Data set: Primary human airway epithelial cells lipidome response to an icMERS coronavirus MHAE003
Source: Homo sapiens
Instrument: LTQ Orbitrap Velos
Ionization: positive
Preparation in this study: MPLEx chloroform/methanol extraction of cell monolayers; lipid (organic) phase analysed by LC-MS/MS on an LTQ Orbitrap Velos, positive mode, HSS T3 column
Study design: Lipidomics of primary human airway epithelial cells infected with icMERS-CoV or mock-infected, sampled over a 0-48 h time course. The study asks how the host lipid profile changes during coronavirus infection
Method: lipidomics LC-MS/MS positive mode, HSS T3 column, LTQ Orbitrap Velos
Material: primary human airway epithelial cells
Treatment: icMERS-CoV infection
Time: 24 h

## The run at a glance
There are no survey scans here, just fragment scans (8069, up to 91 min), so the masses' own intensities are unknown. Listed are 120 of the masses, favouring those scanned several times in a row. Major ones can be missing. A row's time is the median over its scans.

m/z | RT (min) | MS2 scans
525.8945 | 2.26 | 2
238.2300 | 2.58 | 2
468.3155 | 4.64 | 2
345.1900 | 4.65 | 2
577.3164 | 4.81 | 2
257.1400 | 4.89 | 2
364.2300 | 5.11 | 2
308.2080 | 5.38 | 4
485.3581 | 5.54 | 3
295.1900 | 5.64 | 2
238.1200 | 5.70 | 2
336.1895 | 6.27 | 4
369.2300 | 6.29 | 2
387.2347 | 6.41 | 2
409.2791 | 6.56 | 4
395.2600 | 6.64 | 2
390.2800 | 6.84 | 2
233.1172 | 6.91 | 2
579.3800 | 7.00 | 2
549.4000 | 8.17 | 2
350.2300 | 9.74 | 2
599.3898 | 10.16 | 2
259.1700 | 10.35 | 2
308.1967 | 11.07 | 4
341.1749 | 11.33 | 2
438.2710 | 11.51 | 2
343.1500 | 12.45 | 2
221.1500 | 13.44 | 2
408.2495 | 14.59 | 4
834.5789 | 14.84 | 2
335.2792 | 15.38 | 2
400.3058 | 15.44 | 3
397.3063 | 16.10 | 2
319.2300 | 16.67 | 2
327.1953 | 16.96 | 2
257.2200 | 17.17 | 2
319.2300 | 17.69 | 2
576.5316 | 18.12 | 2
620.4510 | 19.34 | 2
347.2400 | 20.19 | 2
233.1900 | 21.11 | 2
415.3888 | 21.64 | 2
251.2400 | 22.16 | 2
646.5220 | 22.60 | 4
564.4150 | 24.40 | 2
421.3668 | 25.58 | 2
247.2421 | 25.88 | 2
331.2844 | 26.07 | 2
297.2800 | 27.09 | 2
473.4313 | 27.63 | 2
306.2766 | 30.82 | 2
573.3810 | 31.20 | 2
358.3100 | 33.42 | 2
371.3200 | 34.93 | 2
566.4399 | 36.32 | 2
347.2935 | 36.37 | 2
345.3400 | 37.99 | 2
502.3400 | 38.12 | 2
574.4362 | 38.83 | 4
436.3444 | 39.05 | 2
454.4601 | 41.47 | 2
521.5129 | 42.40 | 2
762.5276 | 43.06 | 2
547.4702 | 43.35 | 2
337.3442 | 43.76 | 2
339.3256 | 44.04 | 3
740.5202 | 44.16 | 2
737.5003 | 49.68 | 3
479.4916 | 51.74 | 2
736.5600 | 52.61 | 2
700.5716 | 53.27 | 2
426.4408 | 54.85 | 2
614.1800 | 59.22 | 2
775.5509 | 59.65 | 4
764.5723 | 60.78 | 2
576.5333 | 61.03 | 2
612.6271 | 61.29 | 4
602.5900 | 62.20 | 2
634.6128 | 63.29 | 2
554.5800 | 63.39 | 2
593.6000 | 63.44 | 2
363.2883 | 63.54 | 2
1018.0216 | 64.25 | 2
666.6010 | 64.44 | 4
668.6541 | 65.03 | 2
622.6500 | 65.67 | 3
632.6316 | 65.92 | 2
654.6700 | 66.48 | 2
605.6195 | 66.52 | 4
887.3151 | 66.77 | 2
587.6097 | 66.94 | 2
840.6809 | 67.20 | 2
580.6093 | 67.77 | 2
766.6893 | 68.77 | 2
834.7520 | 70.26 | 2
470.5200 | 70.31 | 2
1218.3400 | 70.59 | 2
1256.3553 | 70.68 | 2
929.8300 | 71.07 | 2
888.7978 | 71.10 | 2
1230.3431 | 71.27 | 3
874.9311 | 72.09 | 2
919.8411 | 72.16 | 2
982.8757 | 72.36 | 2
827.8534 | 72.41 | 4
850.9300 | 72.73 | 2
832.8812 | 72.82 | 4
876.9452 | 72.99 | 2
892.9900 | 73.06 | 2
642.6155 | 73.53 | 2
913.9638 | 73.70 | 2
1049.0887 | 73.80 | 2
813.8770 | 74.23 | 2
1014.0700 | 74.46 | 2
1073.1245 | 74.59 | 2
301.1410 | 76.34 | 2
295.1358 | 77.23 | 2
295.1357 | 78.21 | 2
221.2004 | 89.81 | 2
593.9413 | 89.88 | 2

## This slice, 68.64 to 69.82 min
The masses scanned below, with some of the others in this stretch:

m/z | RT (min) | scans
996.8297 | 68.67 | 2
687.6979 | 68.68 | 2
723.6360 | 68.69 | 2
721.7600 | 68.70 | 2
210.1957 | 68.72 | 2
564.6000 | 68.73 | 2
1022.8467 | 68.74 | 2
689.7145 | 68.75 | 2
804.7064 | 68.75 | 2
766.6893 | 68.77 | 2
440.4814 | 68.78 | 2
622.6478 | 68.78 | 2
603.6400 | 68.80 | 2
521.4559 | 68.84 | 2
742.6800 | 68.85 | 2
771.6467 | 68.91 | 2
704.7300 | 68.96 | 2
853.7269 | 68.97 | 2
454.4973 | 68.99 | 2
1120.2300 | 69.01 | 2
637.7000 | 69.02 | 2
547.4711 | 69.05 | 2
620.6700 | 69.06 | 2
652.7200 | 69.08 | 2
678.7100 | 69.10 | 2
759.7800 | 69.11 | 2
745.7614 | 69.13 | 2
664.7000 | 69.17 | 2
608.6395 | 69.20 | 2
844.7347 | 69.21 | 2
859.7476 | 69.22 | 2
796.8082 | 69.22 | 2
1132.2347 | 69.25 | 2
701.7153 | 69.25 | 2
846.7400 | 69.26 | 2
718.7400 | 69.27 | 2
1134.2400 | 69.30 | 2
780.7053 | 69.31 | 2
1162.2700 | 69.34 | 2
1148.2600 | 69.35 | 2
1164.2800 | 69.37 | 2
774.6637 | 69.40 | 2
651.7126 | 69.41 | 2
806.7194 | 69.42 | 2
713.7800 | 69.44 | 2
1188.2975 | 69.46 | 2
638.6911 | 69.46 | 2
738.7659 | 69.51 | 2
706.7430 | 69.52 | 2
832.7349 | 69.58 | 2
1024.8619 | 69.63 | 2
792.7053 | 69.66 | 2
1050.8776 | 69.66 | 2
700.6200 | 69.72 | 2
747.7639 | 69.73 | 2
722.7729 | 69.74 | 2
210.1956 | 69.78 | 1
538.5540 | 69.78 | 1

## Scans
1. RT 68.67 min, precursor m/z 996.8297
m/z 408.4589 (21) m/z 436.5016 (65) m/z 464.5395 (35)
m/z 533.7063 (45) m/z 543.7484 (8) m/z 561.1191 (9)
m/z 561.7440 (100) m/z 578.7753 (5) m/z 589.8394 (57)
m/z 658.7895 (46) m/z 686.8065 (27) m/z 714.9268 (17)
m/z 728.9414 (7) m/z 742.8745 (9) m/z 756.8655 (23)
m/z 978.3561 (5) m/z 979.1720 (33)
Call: Ion formula probably C59H115NO8P+. A better scan would help confirm this.

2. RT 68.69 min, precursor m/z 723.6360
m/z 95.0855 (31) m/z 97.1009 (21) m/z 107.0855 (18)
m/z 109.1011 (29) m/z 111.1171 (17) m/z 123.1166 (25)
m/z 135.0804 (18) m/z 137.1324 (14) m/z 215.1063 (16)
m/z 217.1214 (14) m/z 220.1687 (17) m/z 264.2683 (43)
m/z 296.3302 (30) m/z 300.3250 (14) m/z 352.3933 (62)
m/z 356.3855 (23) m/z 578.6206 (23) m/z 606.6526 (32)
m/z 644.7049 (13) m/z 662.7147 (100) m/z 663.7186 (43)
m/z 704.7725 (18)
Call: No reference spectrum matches. Formula: undetermined. Small ions: 137.1324 C10H17+, 123.1166 C9H15+, 111.1171 C8H15+, 109.1011 C8H13+, 107.0855 C8H11+, 97.1009 C7H13+, 95.0855 C7H11+.

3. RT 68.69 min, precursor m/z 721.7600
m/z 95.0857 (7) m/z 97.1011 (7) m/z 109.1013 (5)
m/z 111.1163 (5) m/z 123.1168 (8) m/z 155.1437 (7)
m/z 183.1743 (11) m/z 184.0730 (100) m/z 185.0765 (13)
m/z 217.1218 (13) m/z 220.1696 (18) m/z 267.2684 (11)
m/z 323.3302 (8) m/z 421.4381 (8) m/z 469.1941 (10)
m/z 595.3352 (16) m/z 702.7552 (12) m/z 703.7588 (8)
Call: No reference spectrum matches. Formula: undetermined. Small ions: 155.1437 C10H19O+, 123.1168 C9H15+, 111.1163 C8H15+, 109.1013 C8H13+, 97.1011 C7H13+, 95.0857 C7H11+.

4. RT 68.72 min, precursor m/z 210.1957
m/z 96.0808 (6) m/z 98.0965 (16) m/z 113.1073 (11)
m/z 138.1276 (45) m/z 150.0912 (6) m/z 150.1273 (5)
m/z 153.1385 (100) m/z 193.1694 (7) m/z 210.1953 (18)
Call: Likely formula C12H23N3 ([M+H]+, ion C12H24N3+).
Peaks: 96.0808 C6H10N+ loss of C6H14N2 | 98.0965 C6H12N+ loss of C6H12N2 | 113.1073 C6H13N2+ loss of C6H11N | 138.1276 C9H16N+ loss of C3H8N2 | 150.1273 C10H16N+ loss of C2H8N2 | 153.1385 C9H17N2+ loss of C3H7N | 193.1694 C12H21N2+ loss of NH3 | 210.1953 C12H24N3+ (precursor)

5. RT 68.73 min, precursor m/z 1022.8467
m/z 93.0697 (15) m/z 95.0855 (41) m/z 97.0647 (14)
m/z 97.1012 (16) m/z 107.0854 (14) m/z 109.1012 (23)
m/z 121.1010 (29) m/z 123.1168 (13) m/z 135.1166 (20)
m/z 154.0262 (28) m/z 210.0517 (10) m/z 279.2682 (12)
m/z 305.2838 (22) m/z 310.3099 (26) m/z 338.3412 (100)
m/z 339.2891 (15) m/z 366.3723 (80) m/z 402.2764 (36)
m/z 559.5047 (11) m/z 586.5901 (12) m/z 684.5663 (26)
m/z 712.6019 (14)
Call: Ion formula probably C68H112NO5+. This ion alone may not settle the call.
Peaks: 93.0697 C7H9+ | 95.0855 C7H11+ | 97.0647 C6H9O+ | 97.1012 C7H13+ | 107.0854 C8H11+ | 109.1012 C8H13+ | 121.1010 C9H13+ | 123.1168 C9H15+ | 135.1166 C10H15+ | 154.0262 C7H6O4+• | 279.2682 C19H35O+ | 305.2838 C21H37O+ | 310.3099 C20H40NO+ | 338.3412 C22H44NO+ | 339.2891 C21H39O3+ | 366.3723 C24H48NO+ | 586.5901 C40H76NO+ | 712.6019 C49H78NO2+

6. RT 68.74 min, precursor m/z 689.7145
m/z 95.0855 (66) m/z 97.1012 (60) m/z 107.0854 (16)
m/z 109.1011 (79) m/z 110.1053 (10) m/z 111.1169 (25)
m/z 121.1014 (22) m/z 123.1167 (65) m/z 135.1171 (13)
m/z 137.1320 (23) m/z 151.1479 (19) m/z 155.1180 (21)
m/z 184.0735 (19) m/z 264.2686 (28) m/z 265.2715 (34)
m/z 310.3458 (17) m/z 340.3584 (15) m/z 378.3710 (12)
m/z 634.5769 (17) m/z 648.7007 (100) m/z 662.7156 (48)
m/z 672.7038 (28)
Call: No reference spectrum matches. Formula: undetermined. Small ions: 151.1479 C11H19+, 137.1320 C10H17+, 135.1171 C10H15+, 123.1167 C9H15+, 121.1014 C9H13+, 111.1169 C8H15+, 109.1011 C8H13+, 107.0854 C8H11+, 97.1012 C7H13+, 95.0855 C7H11+.

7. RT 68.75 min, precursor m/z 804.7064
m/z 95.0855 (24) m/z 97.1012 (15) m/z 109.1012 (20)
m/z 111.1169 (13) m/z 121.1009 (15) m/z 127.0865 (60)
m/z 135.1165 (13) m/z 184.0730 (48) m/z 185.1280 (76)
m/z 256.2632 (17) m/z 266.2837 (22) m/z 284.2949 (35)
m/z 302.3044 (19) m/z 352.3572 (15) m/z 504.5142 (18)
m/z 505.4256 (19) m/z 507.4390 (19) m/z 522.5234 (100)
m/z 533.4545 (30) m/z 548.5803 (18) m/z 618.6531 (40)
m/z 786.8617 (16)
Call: Level 4: C50H94NO6+.
Peaks: 95.0855 C7H11+ | 97.1012 C7H13+ | 109.1012 C8H13+ | 111.1169 C8H15+ | 121.1009 C9H13+ | 135.1165 C10H15+ | 256.2632 C16H34NO+ | 266.2837 C18H36N+ | 284.2949 C18H38NO+ | 302.3044 C18H40NO2+ | 352.3572 C23H46NO+ | 504.5142 C34H66NO+ | 505.4256 C32H57O4+ | 507.4390 C32H59O4+ | 522.5234 C34H68NO2+ | 533.4545 C34H61O4+ | 618.6531 C42H84NO+ loss of C8H10O5

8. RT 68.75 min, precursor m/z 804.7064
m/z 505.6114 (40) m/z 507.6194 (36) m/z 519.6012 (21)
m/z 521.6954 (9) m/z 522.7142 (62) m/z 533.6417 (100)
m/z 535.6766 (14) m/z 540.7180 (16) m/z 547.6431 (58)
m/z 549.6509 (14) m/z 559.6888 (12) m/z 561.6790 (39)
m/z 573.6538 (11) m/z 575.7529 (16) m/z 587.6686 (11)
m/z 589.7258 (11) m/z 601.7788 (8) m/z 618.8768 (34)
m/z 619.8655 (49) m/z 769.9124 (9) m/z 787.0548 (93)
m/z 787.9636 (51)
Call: Ion formula probably C50H94NO6+.

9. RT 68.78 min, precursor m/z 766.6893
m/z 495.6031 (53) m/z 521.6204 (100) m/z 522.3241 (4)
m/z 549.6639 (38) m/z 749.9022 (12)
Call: Composition C47H92NO6+; not identified further. A better scan would help confirm this.

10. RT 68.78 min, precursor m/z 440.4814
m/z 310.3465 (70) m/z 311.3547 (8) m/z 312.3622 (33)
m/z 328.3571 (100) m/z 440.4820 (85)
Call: Composition C29H62NO+; not identified further.
Peaks: 310.3465 C21H44N+ loss of C8H18O | 312.3622 C21H46N+ loss of C8H16O | 328.3571 C21H46NO+ loss of C8H16 | 440.4820 C29H62NO+ (precursor)

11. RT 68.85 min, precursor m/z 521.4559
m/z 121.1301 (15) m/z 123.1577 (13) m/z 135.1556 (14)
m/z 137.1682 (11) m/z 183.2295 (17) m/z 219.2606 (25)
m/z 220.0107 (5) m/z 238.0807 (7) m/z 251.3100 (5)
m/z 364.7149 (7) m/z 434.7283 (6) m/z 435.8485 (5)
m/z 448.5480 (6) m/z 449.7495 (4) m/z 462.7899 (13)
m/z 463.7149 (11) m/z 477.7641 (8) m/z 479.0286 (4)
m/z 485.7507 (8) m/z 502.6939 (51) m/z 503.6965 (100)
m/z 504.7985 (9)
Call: Composition C33H61O4+; not identified further. A better scan would help confirm this.

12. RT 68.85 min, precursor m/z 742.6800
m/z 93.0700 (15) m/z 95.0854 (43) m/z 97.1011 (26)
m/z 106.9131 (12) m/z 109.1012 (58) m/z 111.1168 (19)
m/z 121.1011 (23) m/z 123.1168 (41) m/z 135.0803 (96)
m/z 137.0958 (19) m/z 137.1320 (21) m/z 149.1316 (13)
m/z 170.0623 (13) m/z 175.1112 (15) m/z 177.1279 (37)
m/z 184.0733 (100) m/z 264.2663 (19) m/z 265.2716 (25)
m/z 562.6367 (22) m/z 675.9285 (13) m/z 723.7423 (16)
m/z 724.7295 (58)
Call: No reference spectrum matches. Formula: undetermined. Small ions: 137.1320 C10H17+, 123.1168 C9H15+, 121.1011 C9H13+, 111.1168 C8H15+, 109.1012 C8H13+, 97.1011 C7H13+, 95.0854 C7H11+, 93.0700 C7H9+.

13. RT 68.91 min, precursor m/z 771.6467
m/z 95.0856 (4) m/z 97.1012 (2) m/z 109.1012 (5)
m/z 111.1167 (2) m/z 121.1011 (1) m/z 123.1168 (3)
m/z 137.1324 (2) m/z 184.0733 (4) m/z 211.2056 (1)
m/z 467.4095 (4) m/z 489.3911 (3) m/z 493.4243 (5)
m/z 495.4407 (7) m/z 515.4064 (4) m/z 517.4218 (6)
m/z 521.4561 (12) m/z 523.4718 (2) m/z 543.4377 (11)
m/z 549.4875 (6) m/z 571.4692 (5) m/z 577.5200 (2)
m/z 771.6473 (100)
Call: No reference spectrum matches. Formula: undetermined. Small ions: 137.1324 C10H17+, 123.1168 C9H15+, 121.1011 C9H13+, 111.1167 C8H15+, 109.1012 C8H13+, 97.1012 C7H13+, 95.0856 C7H11+.

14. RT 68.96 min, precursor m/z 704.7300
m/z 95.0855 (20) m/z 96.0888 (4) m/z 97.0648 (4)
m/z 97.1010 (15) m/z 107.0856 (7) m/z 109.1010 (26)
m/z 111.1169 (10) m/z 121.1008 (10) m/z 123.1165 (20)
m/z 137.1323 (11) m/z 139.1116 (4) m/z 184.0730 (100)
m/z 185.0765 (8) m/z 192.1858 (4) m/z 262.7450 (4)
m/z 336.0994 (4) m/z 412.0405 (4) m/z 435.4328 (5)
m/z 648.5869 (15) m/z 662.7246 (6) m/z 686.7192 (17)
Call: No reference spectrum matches. Formula: undetermined. Mass differences fit H2O to 686.7192. Small ions: 137.1323 C10H17+, 123.1165 C9H15+, 121.1008 C9H13+, 111.1169 C8H15+, 109.1010 C8H13+, 107.0856 C8H11+, 97.1010 C7H13+, 95.0855 C7H11+.

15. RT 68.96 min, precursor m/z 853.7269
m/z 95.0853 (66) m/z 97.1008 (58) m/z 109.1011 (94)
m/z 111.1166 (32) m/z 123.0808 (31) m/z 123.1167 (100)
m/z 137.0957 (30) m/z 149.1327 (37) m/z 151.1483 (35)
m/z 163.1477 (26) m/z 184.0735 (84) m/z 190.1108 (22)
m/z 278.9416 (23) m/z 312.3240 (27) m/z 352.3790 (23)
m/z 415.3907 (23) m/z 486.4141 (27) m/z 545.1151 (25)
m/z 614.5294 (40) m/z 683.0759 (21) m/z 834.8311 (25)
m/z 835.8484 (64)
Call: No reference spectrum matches. Formula: undetermined. Small ions: 163.1477 C12H19+, 151.1483 C11H19+, 149.1327 C11H17+, 123.1167 C9H15+, 123.0808 C8H11O+, 111.1166 C8H15+, 109.1011 C8H13+, 97.1008 C7H13+, 95.0853 C7H11+.

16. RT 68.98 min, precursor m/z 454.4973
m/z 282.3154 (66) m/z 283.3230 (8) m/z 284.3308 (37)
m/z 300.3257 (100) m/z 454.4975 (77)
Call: Likely formula C30H64NO ([M]+, ion C30H64NO+).
Peaks: 282.3154 C19H40N+ loss of C11H24O | 284.3308 C19H42N+ loss of C11H22O | 300.3257 C19H42NO+ loss of C11H22 | 454.4975 C30H64NO+ (precursor)

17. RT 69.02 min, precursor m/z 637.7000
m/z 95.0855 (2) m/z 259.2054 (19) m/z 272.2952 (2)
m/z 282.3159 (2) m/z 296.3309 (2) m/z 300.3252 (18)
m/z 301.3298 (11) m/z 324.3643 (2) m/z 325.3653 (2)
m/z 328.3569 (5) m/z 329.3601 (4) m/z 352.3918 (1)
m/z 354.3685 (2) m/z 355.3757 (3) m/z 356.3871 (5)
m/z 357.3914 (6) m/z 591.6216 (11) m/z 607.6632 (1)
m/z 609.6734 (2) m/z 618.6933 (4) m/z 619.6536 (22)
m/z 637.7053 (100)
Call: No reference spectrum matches. Formula: undetermined. Small ions: 95.0855 C7H11+.

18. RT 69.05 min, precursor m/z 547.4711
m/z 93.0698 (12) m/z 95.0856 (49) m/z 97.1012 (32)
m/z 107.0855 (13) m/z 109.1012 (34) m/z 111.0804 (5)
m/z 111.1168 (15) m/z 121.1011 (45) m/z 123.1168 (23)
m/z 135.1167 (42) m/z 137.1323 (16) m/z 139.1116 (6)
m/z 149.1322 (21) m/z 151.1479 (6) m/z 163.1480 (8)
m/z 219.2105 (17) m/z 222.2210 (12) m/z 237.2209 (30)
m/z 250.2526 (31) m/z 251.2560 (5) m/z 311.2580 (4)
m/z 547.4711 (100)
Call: Likely formula C35H64O5 ([M+H-H2O]+, ion C35H63O4+). Likely class: Glycerolipids.
Peaks: 93.0698 C7H9+ | 95.0856 C7H11+ | 97.1012 C7H13+ | 107.0855 C8H11+ | 109.1012 C8H13+ | 111.0804 C7H11O+ | 111.1168 C8H15+ | 121.1011 C9H13+ | 123.1168 C9H15+ | 135.1167 C10H15+ | 137.1323 C10H17+ | 139.1116 C9H15O+ | 149.1322 C11H17+ | 151.1479 C11H19+ | 163.1480 C12H19+ | 219.2105 C16H27+ | 237.2209 C16H29O+ | 311.2580 C19H35O3+ | 547.4711 C35H63O4+ (precursor)

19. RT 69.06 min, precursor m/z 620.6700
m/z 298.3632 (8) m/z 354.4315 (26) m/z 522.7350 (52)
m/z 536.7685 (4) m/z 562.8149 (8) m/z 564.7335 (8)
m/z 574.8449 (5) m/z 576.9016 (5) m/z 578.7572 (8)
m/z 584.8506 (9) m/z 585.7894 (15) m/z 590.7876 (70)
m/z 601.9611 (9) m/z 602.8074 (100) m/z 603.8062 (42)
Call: Composition C42H86NO+; not identified further. A better scan would help confirm this.

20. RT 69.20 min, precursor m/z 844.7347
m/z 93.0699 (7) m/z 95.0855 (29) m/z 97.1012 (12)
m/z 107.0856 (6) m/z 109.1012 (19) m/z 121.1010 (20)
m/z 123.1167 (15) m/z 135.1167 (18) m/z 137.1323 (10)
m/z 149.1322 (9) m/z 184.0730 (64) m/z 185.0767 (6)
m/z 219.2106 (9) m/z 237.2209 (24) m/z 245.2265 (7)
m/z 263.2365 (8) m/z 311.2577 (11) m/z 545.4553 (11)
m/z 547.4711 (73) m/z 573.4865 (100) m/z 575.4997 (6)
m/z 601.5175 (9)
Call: Level 3: TG 50:4 | C53H94O6 | [M+NH4]+.
Peaks: 93.0699 C7H9+ | 95.0855 C7H11+ | 97.1012 C7H13+ | 107.0856 C8H11+ | 109.1012 C8H13+ | 121.1010 C9H13+ | 123.1167 C9H15+ | 135.1167 C10H15+ | 137.1323 C10H17+ | 149.1322 C11H17+ | 219.2106 C16H27+ | 237.2209 C16H29O+ | 245.2265 C18H29+ | 263.2365 C18H31O+ | 311.2577 C19H35O3+ | 545.4553 C35H61O4+ | 547.4711 C35H63O4+ | 573.4865 C37H65O4+ | 575.4997 C37H67O4+ | 601.5175 C39H69O4+

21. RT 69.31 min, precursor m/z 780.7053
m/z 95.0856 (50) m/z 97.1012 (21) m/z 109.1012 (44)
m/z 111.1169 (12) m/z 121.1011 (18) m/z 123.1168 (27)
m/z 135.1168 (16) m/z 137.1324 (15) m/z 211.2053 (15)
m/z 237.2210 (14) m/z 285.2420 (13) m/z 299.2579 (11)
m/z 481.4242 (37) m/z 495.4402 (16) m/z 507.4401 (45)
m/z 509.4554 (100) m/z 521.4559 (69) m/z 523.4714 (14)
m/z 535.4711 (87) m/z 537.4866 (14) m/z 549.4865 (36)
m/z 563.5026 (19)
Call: Level 3: TG 45:1 | C48H90O6 | [M+NH4]+.
Peaks: 95.0856 C7H11+ | 97.1012 C7H13+ | 109.1012 C8H13+ | 111.1169 C8H15+ | 121.1011 C9H13+ | 123.1168 C9H15+ | 135.1168 C10H15+ | 137.1324 C10H17+ | 211.2053 C14H27O+ | 237.2210 C16H29O+ | 285.2420 C17H33O3+ | 299.2579 C18H35O3+ | 481.4242 C30H57O4+ | 495.4402 C31H59O4+ | 507.4401 C32H59O4+ | 509.4554 C32H61O4+ | 521.4559 C33H61O4+ | 523.4714 C33H63O4+ | 535.4711 C34H63O4+ | 537.4866 C34H65O4+ | 549.4865 C35H65O4+ | 563.5026 C36H67O4+

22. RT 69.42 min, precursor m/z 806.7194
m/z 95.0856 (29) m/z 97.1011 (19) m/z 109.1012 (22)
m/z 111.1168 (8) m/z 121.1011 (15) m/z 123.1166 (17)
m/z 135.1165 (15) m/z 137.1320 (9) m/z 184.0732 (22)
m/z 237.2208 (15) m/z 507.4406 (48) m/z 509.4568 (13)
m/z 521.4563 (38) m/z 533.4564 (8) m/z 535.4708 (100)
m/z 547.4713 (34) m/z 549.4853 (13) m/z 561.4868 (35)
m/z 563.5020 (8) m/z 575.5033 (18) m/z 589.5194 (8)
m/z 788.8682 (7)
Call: Level 3: TG 47:2 | C50H92O6 | [M+NH4]+. Only the total of carbons and double bonds is known.
Peaks: 95.0856 C7H11+ | 97.1011 C7H13+ | 109.1012 C8H13+ | 111.1168 C8H15+ | 121.1011 C9H13+ | 123.1166 C9H15+ | 135.1165 C10H15+ | 137.1320 C10H17+ | 237.2208 C16H29O+ | 507.4406 C32H59O4+ | 509.4568 C32H61O4+ | 521.4563 C33H61O4+ | 533.4564 C34H61O4+ | 535.4708 C34H63O4+ | 547.4713 C35H63O4+ | 549.4853 C35H65O4+ | 561.4868 C36H65O4+ | 563.5020 C36H67O4+ | 575.5033 C37H67O4+ | 589.5194 C38H69O4+

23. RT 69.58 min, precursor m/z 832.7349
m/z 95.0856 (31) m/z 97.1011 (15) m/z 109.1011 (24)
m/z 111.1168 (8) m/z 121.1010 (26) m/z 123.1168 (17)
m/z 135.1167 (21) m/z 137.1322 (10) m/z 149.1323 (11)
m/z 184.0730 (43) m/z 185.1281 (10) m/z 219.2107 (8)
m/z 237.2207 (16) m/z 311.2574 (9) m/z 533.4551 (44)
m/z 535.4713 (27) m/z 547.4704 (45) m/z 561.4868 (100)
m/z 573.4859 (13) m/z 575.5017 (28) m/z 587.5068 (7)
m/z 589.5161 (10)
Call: Level 3: TG 49:3 | C52H94O6 | [M+NH4]+.
Peaks: 95.0856 C7H11+ | 97.1011 C7H13+ | 109.1011 C8H13+ | 111.1168 C8H15+ | 121.1010 C9H13+ | 123.1168 C9H15+ | 135.1167 C10H15+ | 137.1322 C10H17+ | 149.1323 C11H17+ | 219.2107 C16H27+ | 237.2207 C16H29O+ | 311.2574 C19H35O3+ | 533.4551 C34H61O4+ | 535.4713 C34H63O4+ | 547.4704 C35H63O4+ | 561.4868 C36H65O4+ | 573.4859 C37H65O4+ | 575.5017 C37H67O4+ | 587.5068 C38H67O4+ | 589.5161 C38H69O4+

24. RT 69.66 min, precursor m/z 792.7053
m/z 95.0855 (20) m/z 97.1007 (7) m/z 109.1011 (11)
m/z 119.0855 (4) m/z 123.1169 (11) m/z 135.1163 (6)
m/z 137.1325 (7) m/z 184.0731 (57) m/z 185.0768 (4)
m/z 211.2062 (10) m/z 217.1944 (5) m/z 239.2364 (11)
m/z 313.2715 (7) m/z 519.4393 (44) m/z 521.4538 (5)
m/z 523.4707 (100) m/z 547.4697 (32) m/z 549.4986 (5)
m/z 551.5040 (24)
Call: Lipid: TG 46:2 (C49H90O6, [M+NH4]+).
Peaks: 95.0855 C7H11+ | 97.1007 C7H13+ | 109.1011 C8H13+ | 119.0855 C9H11+ | 123.1169 C9H15+ | 135.1163 C10H15+ | 137.1325 C10H17+ | 211.2062 C14H27O+ | 217.1944 C16H25+ | 239.2364 C16H31O+ | 313.2715 C19H37O3+ | 519.4393 C33H59O4+ | 521.4538 C33H61O4+ | 523.4707 C33H63O4+ | 547.4697 C35H63O4+ | 551.5040 C35H67O4+

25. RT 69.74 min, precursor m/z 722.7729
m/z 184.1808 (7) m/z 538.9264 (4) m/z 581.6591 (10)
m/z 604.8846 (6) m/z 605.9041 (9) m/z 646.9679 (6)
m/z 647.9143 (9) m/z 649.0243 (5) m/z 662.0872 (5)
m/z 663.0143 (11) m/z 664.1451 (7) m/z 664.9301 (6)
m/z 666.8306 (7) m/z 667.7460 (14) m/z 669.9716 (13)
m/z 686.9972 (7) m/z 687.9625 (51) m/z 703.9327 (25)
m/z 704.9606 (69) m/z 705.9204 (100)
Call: Ion formula probably C48H100NO2+. A better scan would help confirm this.

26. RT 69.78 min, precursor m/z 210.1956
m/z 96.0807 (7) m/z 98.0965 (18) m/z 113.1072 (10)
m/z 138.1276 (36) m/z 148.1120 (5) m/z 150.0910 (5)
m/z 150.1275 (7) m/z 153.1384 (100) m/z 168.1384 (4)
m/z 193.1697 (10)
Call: Likely formula C12H23N3 ([M+H]+, ion C12H24N3+).
Peaks: 96.0807 C6H10N+ loss of C6H14N2 | 98.0965 C6H12N+ loss of C6H12N2 | 113.1072 C6H13N2+ loss of C6H11N | 138.1276 C9H16N+ loss of C3H8N2 | 150.1275 C10H16N+ loss of C2H8N2 | 153.1384 C9H17N2+ loss of C3H7N | 193.1697 C12H21N2+ loss of NH3

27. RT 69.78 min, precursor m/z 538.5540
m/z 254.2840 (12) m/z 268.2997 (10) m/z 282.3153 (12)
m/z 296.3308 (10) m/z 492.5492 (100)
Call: Likely formula C35H71NO2 ([M+H]+, ion C35H72NO2+). Likely class: Carboxylic acids and derivatives.
Possible structures for C35H71NO2 [M+H]+ (probability): 0.05 CCCCCCCCCCCCCCCCCC(NCCCCCCCCCCCCCCCC)C(=O)O (in silico) | 0.04 CCCCCCCCCCCCCCCCCCNC(CCCCCCCCCCCCCCC)C(=O)O (in silico) | 0.03 CCCCCCCCCCCCCCCCCCC(NCCCCCCCCCCCCCCC)C(=O)O (in silico) | 0.88 other
Peaks: 254.2840 C17H36N+ | 268.2997 C18H38N+ | 282.3153 C19H40N+ | 296.3308 C20H42N+ | 492.5492 C34H70N+ loss of CH2O2

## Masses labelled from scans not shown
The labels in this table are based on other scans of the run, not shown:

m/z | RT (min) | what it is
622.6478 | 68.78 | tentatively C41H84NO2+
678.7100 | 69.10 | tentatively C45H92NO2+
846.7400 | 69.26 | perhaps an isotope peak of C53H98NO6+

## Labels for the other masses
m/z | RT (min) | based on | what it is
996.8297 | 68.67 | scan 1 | tentatively C59H115NO8P+
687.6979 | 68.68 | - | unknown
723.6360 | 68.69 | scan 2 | unknown
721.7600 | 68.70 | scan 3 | unknown
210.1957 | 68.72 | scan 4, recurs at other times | probably C12H23N3 [M+H]+ (perhaps background, or a peak's tail)
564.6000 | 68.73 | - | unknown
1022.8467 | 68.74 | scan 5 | tentatively C68H112NO5+
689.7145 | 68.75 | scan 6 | unknown
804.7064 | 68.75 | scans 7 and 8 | C50H94NO6+
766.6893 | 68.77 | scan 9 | probably C47H92NO6+
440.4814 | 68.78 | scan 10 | C29H62NO+
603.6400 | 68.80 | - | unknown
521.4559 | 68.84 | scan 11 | probably C33H61O4+
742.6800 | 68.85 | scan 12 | unknown
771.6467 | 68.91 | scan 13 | unknown
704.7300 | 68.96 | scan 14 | unknown
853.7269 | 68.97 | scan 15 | unknown
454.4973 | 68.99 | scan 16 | probably C30H64NO [M]+
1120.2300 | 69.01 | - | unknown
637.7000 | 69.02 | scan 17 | unknown
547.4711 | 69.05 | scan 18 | probably C35H64O5 [M+H-H2O]+
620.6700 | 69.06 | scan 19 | probably C42H86NO+
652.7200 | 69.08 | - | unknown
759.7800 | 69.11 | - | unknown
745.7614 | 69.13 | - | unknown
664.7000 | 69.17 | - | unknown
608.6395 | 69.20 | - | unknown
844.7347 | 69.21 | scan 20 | TG 50:4, C53H94O6 [M+NH4]+
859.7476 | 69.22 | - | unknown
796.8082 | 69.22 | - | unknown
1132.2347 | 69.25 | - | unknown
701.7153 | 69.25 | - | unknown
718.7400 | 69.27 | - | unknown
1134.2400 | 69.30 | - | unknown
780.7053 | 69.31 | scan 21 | TG 45:1, C48H90O6 [M+NH4]+
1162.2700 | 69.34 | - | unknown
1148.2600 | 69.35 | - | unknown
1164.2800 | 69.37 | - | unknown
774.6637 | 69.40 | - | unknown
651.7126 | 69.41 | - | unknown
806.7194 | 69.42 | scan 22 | TG 47:2, C50H92O6 [M+NH4]+
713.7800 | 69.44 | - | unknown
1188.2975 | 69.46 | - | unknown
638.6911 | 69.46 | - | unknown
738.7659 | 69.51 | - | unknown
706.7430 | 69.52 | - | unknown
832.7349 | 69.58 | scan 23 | TG 49:3, C52H94O6 [M+NH4]+
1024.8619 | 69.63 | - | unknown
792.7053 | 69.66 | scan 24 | TG 46:2, C49H90O6 [M+NH4]+
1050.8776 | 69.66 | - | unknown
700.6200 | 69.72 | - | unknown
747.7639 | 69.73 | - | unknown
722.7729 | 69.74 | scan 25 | tentatively C48H100NO2+
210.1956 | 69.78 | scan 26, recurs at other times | probably C12H23N3 [M+H]+ (perhaps background, or a peak's tail)
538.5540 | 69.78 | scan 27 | probably C35H71NO2 [M+H]+